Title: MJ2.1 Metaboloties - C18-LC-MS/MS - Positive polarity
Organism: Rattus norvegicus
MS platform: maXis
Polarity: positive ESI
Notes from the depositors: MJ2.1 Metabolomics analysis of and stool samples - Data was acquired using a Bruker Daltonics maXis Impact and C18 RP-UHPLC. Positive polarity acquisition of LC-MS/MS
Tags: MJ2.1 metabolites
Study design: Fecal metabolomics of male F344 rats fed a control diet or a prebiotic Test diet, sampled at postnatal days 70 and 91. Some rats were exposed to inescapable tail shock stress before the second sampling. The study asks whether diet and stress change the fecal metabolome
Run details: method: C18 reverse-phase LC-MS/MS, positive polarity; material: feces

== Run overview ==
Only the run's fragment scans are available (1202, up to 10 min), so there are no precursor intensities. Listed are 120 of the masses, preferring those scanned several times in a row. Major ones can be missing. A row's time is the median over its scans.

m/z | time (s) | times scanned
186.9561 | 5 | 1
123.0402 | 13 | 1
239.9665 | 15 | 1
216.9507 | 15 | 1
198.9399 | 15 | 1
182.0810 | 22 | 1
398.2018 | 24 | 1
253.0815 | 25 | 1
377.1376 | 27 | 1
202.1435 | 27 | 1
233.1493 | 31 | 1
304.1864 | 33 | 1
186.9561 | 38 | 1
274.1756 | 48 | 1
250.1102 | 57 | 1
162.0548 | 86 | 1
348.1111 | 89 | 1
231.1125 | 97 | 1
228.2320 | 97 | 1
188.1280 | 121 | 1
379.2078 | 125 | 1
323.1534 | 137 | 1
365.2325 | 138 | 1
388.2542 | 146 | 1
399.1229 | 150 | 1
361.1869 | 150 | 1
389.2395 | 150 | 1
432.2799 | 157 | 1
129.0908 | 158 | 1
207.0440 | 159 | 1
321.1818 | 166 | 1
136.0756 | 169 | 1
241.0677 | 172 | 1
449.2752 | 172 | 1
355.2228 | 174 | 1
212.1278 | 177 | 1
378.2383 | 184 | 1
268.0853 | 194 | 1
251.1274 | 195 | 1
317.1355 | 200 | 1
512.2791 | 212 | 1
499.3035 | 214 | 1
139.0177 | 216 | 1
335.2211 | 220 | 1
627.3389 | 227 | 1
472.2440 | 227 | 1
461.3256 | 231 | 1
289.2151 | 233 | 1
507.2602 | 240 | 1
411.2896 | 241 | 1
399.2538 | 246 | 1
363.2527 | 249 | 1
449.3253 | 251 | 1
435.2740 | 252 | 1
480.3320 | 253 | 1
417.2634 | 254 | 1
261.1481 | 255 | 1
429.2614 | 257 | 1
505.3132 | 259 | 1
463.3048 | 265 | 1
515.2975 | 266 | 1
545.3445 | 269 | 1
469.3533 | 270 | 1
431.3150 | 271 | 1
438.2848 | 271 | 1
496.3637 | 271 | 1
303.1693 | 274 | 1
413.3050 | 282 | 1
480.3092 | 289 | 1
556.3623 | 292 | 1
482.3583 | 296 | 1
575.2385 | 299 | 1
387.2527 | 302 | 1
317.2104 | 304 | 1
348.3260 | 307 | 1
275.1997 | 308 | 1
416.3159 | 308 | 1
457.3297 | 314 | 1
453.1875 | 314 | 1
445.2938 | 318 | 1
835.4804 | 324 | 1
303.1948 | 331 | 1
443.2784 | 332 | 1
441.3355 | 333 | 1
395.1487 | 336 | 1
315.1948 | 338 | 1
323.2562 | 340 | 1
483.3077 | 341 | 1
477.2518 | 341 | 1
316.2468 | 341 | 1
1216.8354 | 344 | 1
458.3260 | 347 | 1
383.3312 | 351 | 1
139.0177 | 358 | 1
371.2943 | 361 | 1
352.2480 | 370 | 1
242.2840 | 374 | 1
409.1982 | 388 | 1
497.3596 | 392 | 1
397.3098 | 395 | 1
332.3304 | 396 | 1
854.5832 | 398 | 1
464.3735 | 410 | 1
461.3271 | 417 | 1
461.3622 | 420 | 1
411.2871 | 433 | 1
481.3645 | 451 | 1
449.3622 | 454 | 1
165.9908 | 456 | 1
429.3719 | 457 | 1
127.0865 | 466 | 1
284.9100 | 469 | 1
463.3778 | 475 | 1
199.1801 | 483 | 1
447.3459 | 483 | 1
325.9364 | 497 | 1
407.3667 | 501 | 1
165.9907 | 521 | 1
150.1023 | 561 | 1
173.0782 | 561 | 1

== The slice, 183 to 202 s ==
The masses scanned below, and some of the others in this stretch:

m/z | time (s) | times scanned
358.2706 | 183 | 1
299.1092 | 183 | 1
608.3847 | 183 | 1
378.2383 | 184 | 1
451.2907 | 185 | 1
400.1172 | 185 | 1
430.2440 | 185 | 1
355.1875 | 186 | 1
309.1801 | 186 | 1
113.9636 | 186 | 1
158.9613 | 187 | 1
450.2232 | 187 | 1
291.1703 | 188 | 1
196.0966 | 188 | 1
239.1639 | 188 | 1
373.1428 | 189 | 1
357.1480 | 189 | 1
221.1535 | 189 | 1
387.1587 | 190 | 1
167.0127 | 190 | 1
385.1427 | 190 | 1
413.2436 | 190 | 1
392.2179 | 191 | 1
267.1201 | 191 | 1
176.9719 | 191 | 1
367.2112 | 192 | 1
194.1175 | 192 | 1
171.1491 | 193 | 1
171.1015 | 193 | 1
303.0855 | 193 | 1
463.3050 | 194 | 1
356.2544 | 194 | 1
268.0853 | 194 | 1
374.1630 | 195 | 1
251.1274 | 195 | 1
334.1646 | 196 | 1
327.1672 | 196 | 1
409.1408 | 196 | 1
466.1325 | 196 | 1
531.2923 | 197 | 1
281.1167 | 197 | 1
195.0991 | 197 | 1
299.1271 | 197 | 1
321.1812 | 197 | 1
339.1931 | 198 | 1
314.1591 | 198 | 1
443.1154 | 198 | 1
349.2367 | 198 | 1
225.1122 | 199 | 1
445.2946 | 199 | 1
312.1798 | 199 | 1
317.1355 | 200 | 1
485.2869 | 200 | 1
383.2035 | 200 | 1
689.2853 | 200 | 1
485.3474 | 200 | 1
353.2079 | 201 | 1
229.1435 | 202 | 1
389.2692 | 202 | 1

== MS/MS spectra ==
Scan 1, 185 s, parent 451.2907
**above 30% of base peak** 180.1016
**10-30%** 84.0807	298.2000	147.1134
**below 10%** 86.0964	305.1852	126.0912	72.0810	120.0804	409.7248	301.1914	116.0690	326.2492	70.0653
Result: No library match. Candidate ion formulas, none certain: C23H39N4O5+, score 0.28. Fragments with one fitting formula: 147.1134 C6H15N2O2+, 126.0912 C7H12NO+, 86.0964 C5H12N+, 84.0807 C5H10N+.

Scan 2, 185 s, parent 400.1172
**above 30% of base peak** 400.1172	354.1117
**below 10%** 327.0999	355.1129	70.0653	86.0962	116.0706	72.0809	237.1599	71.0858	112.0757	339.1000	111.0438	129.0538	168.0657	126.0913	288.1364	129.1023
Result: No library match. Candidate ion formulas, none certain: C16H22N3O7S+, score 0.89. If right, neutral C16H21N3O7S, [M+H]+. If C16H22N3O7S+: assigned ions: 354.1117 C15H20N3O5S+, 327.0999 C14H19N2O5S+, 116.0706 C5H10NO2+, 86.0962 C5H12N+, 70.0653 C4H8N+. Losses from the precursor: CH2O2 to 354.1117.

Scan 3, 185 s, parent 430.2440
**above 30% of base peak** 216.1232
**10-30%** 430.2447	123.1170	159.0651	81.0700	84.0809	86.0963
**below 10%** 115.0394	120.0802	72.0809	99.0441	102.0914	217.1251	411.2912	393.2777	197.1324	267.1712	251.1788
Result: Tentative composition C21H36NO8+. (p = 0.58).
Assigned peaks: m/z 72.0809 C4H10N+ | m/z 81.0700 C6H9+ | m/z 84.0809 C5H10N+ | m/z 86.0963 C5H12N+ | m/z 99.0441 C5H7O2+ | m/z 102.0914 C5H12NO+ | m/z 115.0394 C5H7O3+ | m/z 120.0802 C8H10N+ | m/z 123.1170 C9H15+ | m/z 159.0651 C7H11O4+ | m/z 216.1232 C10H18NO4+ | m/z 430.2447 C21H36NO8+ precursor
Possible structures for C21H35NO8 [M+H]+ (probability): CC1(C)CC(OC(=O)CCCC(=O)O)CC(C)(C)N1CCOC(=O)CCCC(=O)O (in silico): 0.14 | not listed: 0.86

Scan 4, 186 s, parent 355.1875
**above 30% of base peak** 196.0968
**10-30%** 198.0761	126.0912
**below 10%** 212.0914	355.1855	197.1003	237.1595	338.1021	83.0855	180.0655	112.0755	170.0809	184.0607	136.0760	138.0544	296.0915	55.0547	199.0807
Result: Tentative composition C20H28NaO4+. Another ion of the same compound would help confirm this. Some main peaks are unassigned, so the spectrum may be mixed.

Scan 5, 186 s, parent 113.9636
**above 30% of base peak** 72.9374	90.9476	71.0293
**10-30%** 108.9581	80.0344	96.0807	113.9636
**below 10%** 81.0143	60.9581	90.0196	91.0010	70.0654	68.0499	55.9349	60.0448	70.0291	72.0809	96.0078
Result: Reads as iron adduct ion (FeC2H4NO+). (p = 0.97)

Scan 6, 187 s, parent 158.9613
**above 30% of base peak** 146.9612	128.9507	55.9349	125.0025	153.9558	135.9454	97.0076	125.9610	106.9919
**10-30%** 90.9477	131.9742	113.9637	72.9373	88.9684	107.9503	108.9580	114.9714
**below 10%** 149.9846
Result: Reads as salt cluster ion. (p = 0.80)

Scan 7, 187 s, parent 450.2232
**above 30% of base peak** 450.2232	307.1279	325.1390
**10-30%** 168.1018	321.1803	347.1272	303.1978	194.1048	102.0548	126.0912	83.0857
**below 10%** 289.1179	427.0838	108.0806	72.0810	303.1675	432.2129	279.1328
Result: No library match. Candidate ion formulas, none certain: C22H32N3O7+, score 0.60. If right, neutral C22H31N3O7, [M+H]+. If C22H32N3O7+: fragments: 432.2129 C22H30N3O6+, 325.1390 C15H21N2O6+, 321.1803 C17H25N2O4+, 307.1279 C15H19N2O5+, 289.1179 C15H17N2O4+, 168.1018 C9H14NO2+, 126.0912 C7H12NO+, 108.0806 C7H10N+, 102.0548 C4H8NO2+, 83.0857 C6H11+, 72.0810 C4H10N+. Losses from the precursor: C5H7NO3 to 321.1803.

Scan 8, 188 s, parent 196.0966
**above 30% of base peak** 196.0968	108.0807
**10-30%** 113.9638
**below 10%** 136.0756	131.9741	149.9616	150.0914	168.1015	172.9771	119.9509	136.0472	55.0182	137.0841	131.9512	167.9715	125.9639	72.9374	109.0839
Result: Likely formula C10H13NO3 ([M+H]+, ion C10H14NO3+). (p = 0.85).
Assigned peaks: m/z 108.0807 C7H10N+ | m/z 136.0756 C8H10NO+ | m/z 150.0914 C9H12NO+ | m/z 168.1015 C9H14NO2+ | m/z 196.0968 C10H14NO3+ precursor
Possible structures for C10H13NO3 [M+H]+ (probability): 3-(5-formyl-2,4-dimethyl-1H-pyrrol-3-yl)propanoic acid, Cc1[nH]c(C=O)c(C)c1CCC(=O)O: 0.50 | methyl 3-(2-formyl-4-methyl-1H-pyrrol-3-yl)propanoate, COC(=O)CCc1c(C)c[nH]c1C=O: 0.07 | 3-(4-ethyl-5-formyl-1H-pyrrol-3-yl)propanoic acid, CCc1c(CCC(=O)O)c[nH]c1C=O: 0.06 | not listed: 0.37

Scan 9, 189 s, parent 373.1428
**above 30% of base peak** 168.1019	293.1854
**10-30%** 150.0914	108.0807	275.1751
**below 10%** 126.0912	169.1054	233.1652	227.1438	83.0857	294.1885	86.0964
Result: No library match. Candidate ion formulas, none certain: C16H25N2O6S+, score 0.70. If right, neutral C16H24N2O6S, [M+H]+. If C16H25N2O6S+: assigned ions: 293.1854 C16H25N2O3+, 275.1751 C16H23N2O2+, 168.1019 C9H14NO2+, 150.0914 C9H12NO+, 126.0912 C7H12NO+, 108.0807 C7H10N+. Losses from the precursor: SO3 to 293.1854.

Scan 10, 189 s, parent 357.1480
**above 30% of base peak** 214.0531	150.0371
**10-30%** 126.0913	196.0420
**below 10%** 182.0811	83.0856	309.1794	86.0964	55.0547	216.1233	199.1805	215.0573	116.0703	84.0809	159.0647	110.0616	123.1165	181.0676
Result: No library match. Candidate ion formulas, none certain: C16H25N2O5S+, score 0.36. Fragments with one fitting formula: 126.0913 C7H12NO+, 86.0964 C5H12N+, 83.0856 C6H11+.

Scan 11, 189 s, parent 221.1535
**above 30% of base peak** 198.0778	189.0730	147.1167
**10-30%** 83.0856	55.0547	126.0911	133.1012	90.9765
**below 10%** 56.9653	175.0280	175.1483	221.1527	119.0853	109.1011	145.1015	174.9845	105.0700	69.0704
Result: Ion formula C14H21O2+; adduct and structure open. Some main peaks are unassigned, so the spectrum may be mixed.

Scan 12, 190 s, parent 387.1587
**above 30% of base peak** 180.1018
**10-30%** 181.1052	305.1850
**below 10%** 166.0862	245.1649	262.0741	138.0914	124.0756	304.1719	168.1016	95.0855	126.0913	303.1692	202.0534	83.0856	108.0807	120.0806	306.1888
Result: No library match. Candidate ion formulas, none certain: C17H27N2O6S+, score 0.26.

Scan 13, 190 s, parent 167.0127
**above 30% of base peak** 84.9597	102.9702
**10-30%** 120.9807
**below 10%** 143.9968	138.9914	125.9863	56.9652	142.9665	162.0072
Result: Reads as inorganic or metal-containing ion. (p = 0.80)

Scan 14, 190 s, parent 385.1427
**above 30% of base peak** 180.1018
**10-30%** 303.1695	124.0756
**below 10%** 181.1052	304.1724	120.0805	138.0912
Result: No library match. Candidate ion formulas, none certain: C17H25N2O6S+, score 0.62. If right, neutral C17H24N2O6S, [M+H]+. If C17H25N2O6S+: assigned ions: 303.1695 C17H23N2O3+, 180.1018 C10H14NO2+, 124.0756 C7H10NO+.

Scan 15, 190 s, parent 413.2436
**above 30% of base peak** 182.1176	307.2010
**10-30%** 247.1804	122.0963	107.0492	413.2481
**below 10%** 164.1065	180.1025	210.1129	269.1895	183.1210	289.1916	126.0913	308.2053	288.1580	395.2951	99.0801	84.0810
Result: Tentative composition C24H33N2O4+. (p = 0.79).
Assigned peaks: m/z 107.0492 C7H7O+ | m/z 122.0963 C8H12N+ | m/z 164.1065 C10H14NO+ | m/z 180.1025 C10H14NO2+ | m/z 182.1176 C10H16NO2+ | m/z 210.1129 C11H16NO3+ | m/z 247.1804 C15H23N2O+ | m/z 269.1895 C19H25O+ | m/z 289.1916 C17H25N2O2+ | m/z 307.2010 C17H27N2O3+ | m/z 413.2481 C24H33N2O4+ precursor

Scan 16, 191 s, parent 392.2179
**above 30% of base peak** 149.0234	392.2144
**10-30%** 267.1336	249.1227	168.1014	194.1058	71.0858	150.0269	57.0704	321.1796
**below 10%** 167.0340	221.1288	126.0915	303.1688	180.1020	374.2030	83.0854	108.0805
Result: Tentative composition C20H30N3O5+. (p = 0.54).
Assigned peaks: m/z 57.0704 C4H9+ | m/z 71.0858 C5H11+ | m/z 126.0915 C7H12NO+ | m/z 149.0234 C8H5O3+ | m/z 167.0340 C8H7O4+ | m/z 168.1014 C9H14NO2+ | m/z 194.1058 C10H14N2O2+• | m/z 221.1288 C12H17N2O2+ | m/z 249.1227 C13H17N2O3+ | m/z 267.1336 C13H19N2O4+ | m/z 392.2144 C20H30N3O5+ precursor

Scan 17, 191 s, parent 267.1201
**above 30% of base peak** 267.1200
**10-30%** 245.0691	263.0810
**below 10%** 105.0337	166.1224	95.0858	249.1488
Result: Ion formula C12H20NaO5+; adduct and structure open. Another ion of the same compound would help confirm this.

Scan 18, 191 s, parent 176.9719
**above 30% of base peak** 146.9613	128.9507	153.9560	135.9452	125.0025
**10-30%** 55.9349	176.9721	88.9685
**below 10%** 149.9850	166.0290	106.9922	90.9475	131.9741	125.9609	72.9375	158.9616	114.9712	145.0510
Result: Reads as inorganic or metal-containing ion. (p = 0.80)

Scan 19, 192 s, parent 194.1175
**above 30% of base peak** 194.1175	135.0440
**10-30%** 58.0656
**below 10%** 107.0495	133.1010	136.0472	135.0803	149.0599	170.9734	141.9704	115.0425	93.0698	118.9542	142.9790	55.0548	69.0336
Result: Tentatively (4-carboxyphenyl)methyl-trimethylazanium, C[N+](C)(C)Cc1ccc(C(=O)O)cc1 (C11H16NO2, [M]+). (p = 0.57).
Assigned peaks: m/z 58.0656 C3H8N+ | m/z 135.0440 C8H7O2+ | m/z 194.1175 C11H16NO2+ precursor
Possible structures for C11H16NO2 [M]+ (probability): (4-carboxyphenyl)methyl-trimethylazanium, C[N+](C)(C)Cc1ccc(C(=O)O)cc1: 0.57 | (3-carboxyphenyl)methyl-trimethylazanium, C[N+](C)(C)Cc1cccc(C(=O)O)c1: 0.06 | not listed: 0.37

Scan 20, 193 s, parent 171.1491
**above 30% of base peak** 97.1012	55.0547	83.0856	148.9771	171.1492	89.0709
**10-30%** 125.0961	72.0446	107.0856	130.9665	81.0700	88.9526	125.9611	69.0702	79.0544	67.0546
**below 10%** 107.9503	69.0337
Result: Likely formula C9H18N2O ([M+H]+, ion C9H19N2O+). (p = 0.87).
Assigned peaks: m/z 55.0547 C4H7+ | m/z 67.0546 C5H7+ | m/z 69.0337 C4H5O+ | m/z 69.0702 C5H9+ | m/z 72.0446 C3H6NO+ | m/z 79.0544 C6H7+ | m/z 81.0700 C6H9+ | m/z 83.0856 C6H11+ | m/z 89.0709 C3H9N2O+ | m/z 97.1012 C7H13+ | m/z 107.0856 C8H11+ | m/z 125.0961 C8H13O+ | m/z 171.1492 C9H19N2O+ precursor
Possible structures for C9H18N2O [M+H]+ (probability): 3-Cyclohexyl-1,1-dimethylurea, CN(C)C(=O)NC1CCCCC1: 0.21 | not listed: 0.79

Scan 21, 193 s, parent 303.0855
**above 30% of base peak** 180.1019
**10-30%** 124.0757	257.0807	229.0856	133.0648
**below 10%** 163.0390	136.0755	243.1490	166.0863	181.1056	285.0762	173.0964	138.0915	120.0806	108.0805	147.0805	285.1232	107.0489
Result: Likely formula C16H14O6 ([M+H]+, ion C16H15O6+). Some main peaks are unassigned, so the spectrum may be mixed.

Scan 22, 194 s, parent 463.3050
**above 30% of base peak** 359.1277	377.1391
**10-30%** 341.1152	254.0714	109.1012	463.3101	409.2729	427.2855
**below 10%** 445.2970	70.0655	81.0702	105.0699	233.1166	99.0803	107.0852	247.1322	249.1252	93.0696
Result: Tentative composition C27H43O6+. Another ion of the same compound would help confirm this. Some main peaks are unassigned, so the spectrum may be mixed.

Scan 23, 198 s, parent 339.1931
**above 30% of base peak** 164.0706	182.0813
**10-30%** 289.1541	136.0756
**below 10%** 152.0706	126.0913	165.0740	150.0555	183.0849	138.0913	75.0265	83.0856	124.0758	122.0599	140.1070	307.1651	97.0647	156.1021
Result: Ion formula C20H28NaO3+; adduct and structure open. Another ion of the same compound would help confirm this. Some main peaks are unassigned, so the spectrum may be mixed.

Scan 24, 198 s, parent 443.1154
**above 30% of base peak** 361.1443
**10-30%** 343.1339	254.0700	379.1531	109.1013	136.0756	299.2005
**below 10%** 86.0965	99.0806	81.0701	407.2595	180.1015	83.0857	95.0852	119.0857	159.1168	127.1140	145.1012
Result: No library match. No confident formula. Fragments with one fitting formula: 136.0756 C8H10NO+, 109.1013 C8H13+, 99.0806 C6H11O+, 86.0965 C5H12N+, 83.0857 C6H11+, 81.0701 C6H9+.

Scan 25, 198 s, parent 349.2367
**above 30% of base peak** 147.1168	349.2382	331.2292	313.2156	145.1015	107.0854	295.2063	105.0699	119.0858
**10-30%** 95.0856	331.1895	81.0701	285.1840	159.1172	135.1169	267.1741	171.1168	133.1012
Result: Likely formula C21H32O4 ([M+H]+, ion C21H33O4+). (p = 0.70).
Assigned peaks: m/z 81.0701 C6H9+ | m/z 95.0856 C7H11+ | m/z 105.0699 C8H9+ | m/z 107.0854 C8H11+ | m/z 119.0858 C9H11+ | m/z 133.1012 C10H13+ | m/z 135.1169 C10H15+ | m/z 145.1015 C11H13+ | m/z 147.1168 C11H15+ | m/z 159.1172 C12H15+ | m/z 171.1168 C13H15+ | m/z 267.1741 C19H23O+ | m/z 285.1840 C19H25O2+ | m/z 295.2063 C21H27O+ | m/z 313.2156 C21H29O2+ | m/z 349.2382 C21H33O4+ precursor
Possible structures for C21H32O4 [M+H]+ (probability): Alfadolone, CC12CC(=O)C3C(CCC4CC(O)CCC43C)C1CCC2C(=O)CO: 0.27 | CC(=O)C1(O)CCC2C3CCC4CC(O)CCC4(C)C3C(=O)CC21C: 0.21 | CC(=O)C1CCC2C3CCC4CC(O)C(O)CC4(C)C3C(=O)CC12C: 0.12 | CC(=O)C1CCC2C3CC(=O)C4CC(O)C(O)CC4(C)C3CCC12C: 0.08 | not listed: 0.32

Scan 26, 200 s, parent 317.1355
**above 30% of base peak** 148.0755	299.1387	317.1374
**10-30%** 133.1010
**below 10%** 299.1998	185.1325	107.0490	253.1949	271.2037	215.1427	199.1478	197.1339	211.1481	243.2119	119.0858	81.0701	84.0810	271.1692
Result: Tentative composition C16H22NaO5+. This scan alone may not settle the call. Some main peaks are unassigned, so the spectrum may be mixed.

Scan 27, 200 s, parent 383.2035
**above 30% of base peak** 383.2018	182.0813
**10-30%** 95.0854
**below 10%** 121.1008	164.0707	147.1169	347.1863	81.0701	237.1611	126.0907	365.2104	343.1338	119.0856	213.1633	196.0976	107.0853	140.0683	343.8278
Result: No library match. No confident formula. Fragments with one fitting formula: 147.1169 C11H15+, 121.1008 C9H13+, 119.0856 C9H11+, 107.0853 C8H11+, 95.0854 C7H11+, 81.0701 C6H9+.

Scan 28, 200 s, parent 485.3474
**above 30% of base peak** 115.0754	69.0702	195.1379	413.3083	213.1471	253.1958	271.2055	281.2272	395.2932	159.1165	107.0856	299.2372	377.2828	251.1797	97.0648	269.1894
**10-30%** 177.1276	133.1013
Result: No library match. No confident formula. Fragments with one fitting formula: 159.1165 C12H15+, 133.1013 C10H13+, 115.0754 C6H11O2+, 107.0856 C8H11+, 97.0648 C6H9O+, 69.0702 C5H9+.

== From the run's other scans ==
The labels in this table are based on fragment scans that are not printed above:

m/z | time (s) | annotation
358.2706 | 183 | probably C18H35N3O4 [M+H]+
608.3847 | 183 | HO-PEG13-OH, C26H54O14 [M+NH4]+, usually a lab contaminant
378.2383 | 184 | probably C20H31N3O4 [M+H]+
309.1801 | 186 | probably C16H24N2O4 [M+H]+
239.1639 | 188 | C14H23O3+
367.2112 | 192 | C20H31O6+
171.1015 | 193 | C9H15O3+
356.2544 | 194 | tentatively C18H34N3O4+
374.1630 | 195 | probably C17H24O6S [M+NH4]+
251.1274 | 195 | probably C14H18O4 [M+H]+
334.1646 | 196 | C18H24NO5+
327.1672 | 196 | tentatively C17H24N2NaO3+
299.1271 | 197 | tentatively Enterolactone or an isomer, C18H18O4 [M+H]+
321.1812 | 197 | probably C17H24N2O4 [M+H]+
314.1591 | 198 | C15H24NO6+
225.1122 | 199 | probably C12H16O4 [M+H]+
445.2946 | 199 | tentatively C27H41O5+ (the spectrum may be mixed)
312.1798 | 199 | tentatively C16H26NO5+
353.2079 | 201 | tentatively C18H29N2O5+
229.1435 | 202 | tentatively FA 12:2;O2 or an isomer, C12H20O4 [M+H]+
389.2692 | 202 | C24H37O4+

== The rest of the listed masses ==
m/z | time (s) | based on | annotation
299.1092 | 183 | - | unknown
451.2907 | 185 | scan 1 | unknown
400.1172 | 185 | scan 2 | unknown
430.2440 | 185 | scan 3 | tentatively C21H36NO8+
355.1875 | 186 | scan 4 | tentatively C20H28NaO4+ (the spectrum may be mixed)
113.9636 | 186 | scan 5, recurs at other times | probably an iron adduct ion (perhaps background, or a peak's tail)
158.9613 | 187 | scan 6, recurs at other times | probably a salt cluster ion (perhaps background, or a peak's tail)
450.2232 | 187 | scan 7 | unknown
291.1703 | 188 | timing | probably [M+H-H2O]+ of the molecule that gives 309.1801 (C16H24N2O4)
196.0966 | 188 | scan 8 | probably C10H13NO3 [M+H]+
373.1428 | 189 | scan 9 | unknown
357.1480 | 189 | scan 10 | unknown
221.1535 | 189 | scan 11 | probably C14H21O2+ (the spectrum may be mixed)
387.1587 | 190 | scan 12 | unknown
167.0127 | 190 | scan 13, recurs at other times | probably an inorganic or metal-containing ion (perhaps background, or a peak's tail)
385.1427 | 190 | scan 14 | unknown
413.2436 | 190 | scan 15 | tentatively C24H33N2O4+
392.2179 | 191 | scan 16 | tentatively C20H30N3O5+
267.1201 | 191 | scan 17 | probably C12H20NaO5+
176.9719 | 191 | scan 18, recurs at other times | probably an inorganic or metal-containing ion (perhaps background, or a peak's tail)
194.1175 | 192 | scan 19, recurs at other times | tentatively (4-carboxyphenyl)methyl-trimethylazanium, C11H16NO2 [M]+, usually a lab contaminant (perhaps background, or a peak's tail)
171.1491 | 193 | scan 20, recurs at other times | probably C9H18N2O [M+H]+ (perhaps background, or a peak's tail)
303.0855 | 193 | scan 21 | probably C16H14O6 [M+H]+ (the spectrum may be mixed)
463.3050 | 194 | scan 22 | tentatively C27H43O6+ (the spectrum may be mixed)
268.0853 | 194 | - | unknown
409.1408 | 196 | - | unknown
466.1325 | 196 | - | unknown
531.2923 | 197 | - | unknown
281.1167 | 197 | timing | probably [M+H-H2O]+ of the molecule that gives 299.1271 (tentatively Enterolactone or an isomer)
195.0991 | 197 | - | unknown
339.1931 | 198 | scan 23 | probably C20H28NaO3+ (the spectrum may be mixed)
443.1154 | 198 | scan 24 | unknown
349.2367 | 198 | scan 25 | probably C21H32O4 [M+H]+
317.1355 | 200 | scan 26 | tentatively C16H22NaO5+ (the spectrum may be mixed)
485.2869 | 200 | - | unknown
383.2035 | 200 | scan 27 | unknown
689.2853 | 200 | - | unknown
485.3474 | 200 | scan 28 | unknown

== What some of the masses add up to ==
- At 186 s, 2 masses probably come from one molecule, C16H24N2O4: 309.1801 [M+H]+ and 291.1703 [M+H-H2O]+.
- At 197 s, 2 masses probably come from one molecule, tentatively Enterolactone or an isomer (C18H18O4): 299.1271 [M+H]+ and 281.1167 [M+H-H2O]+.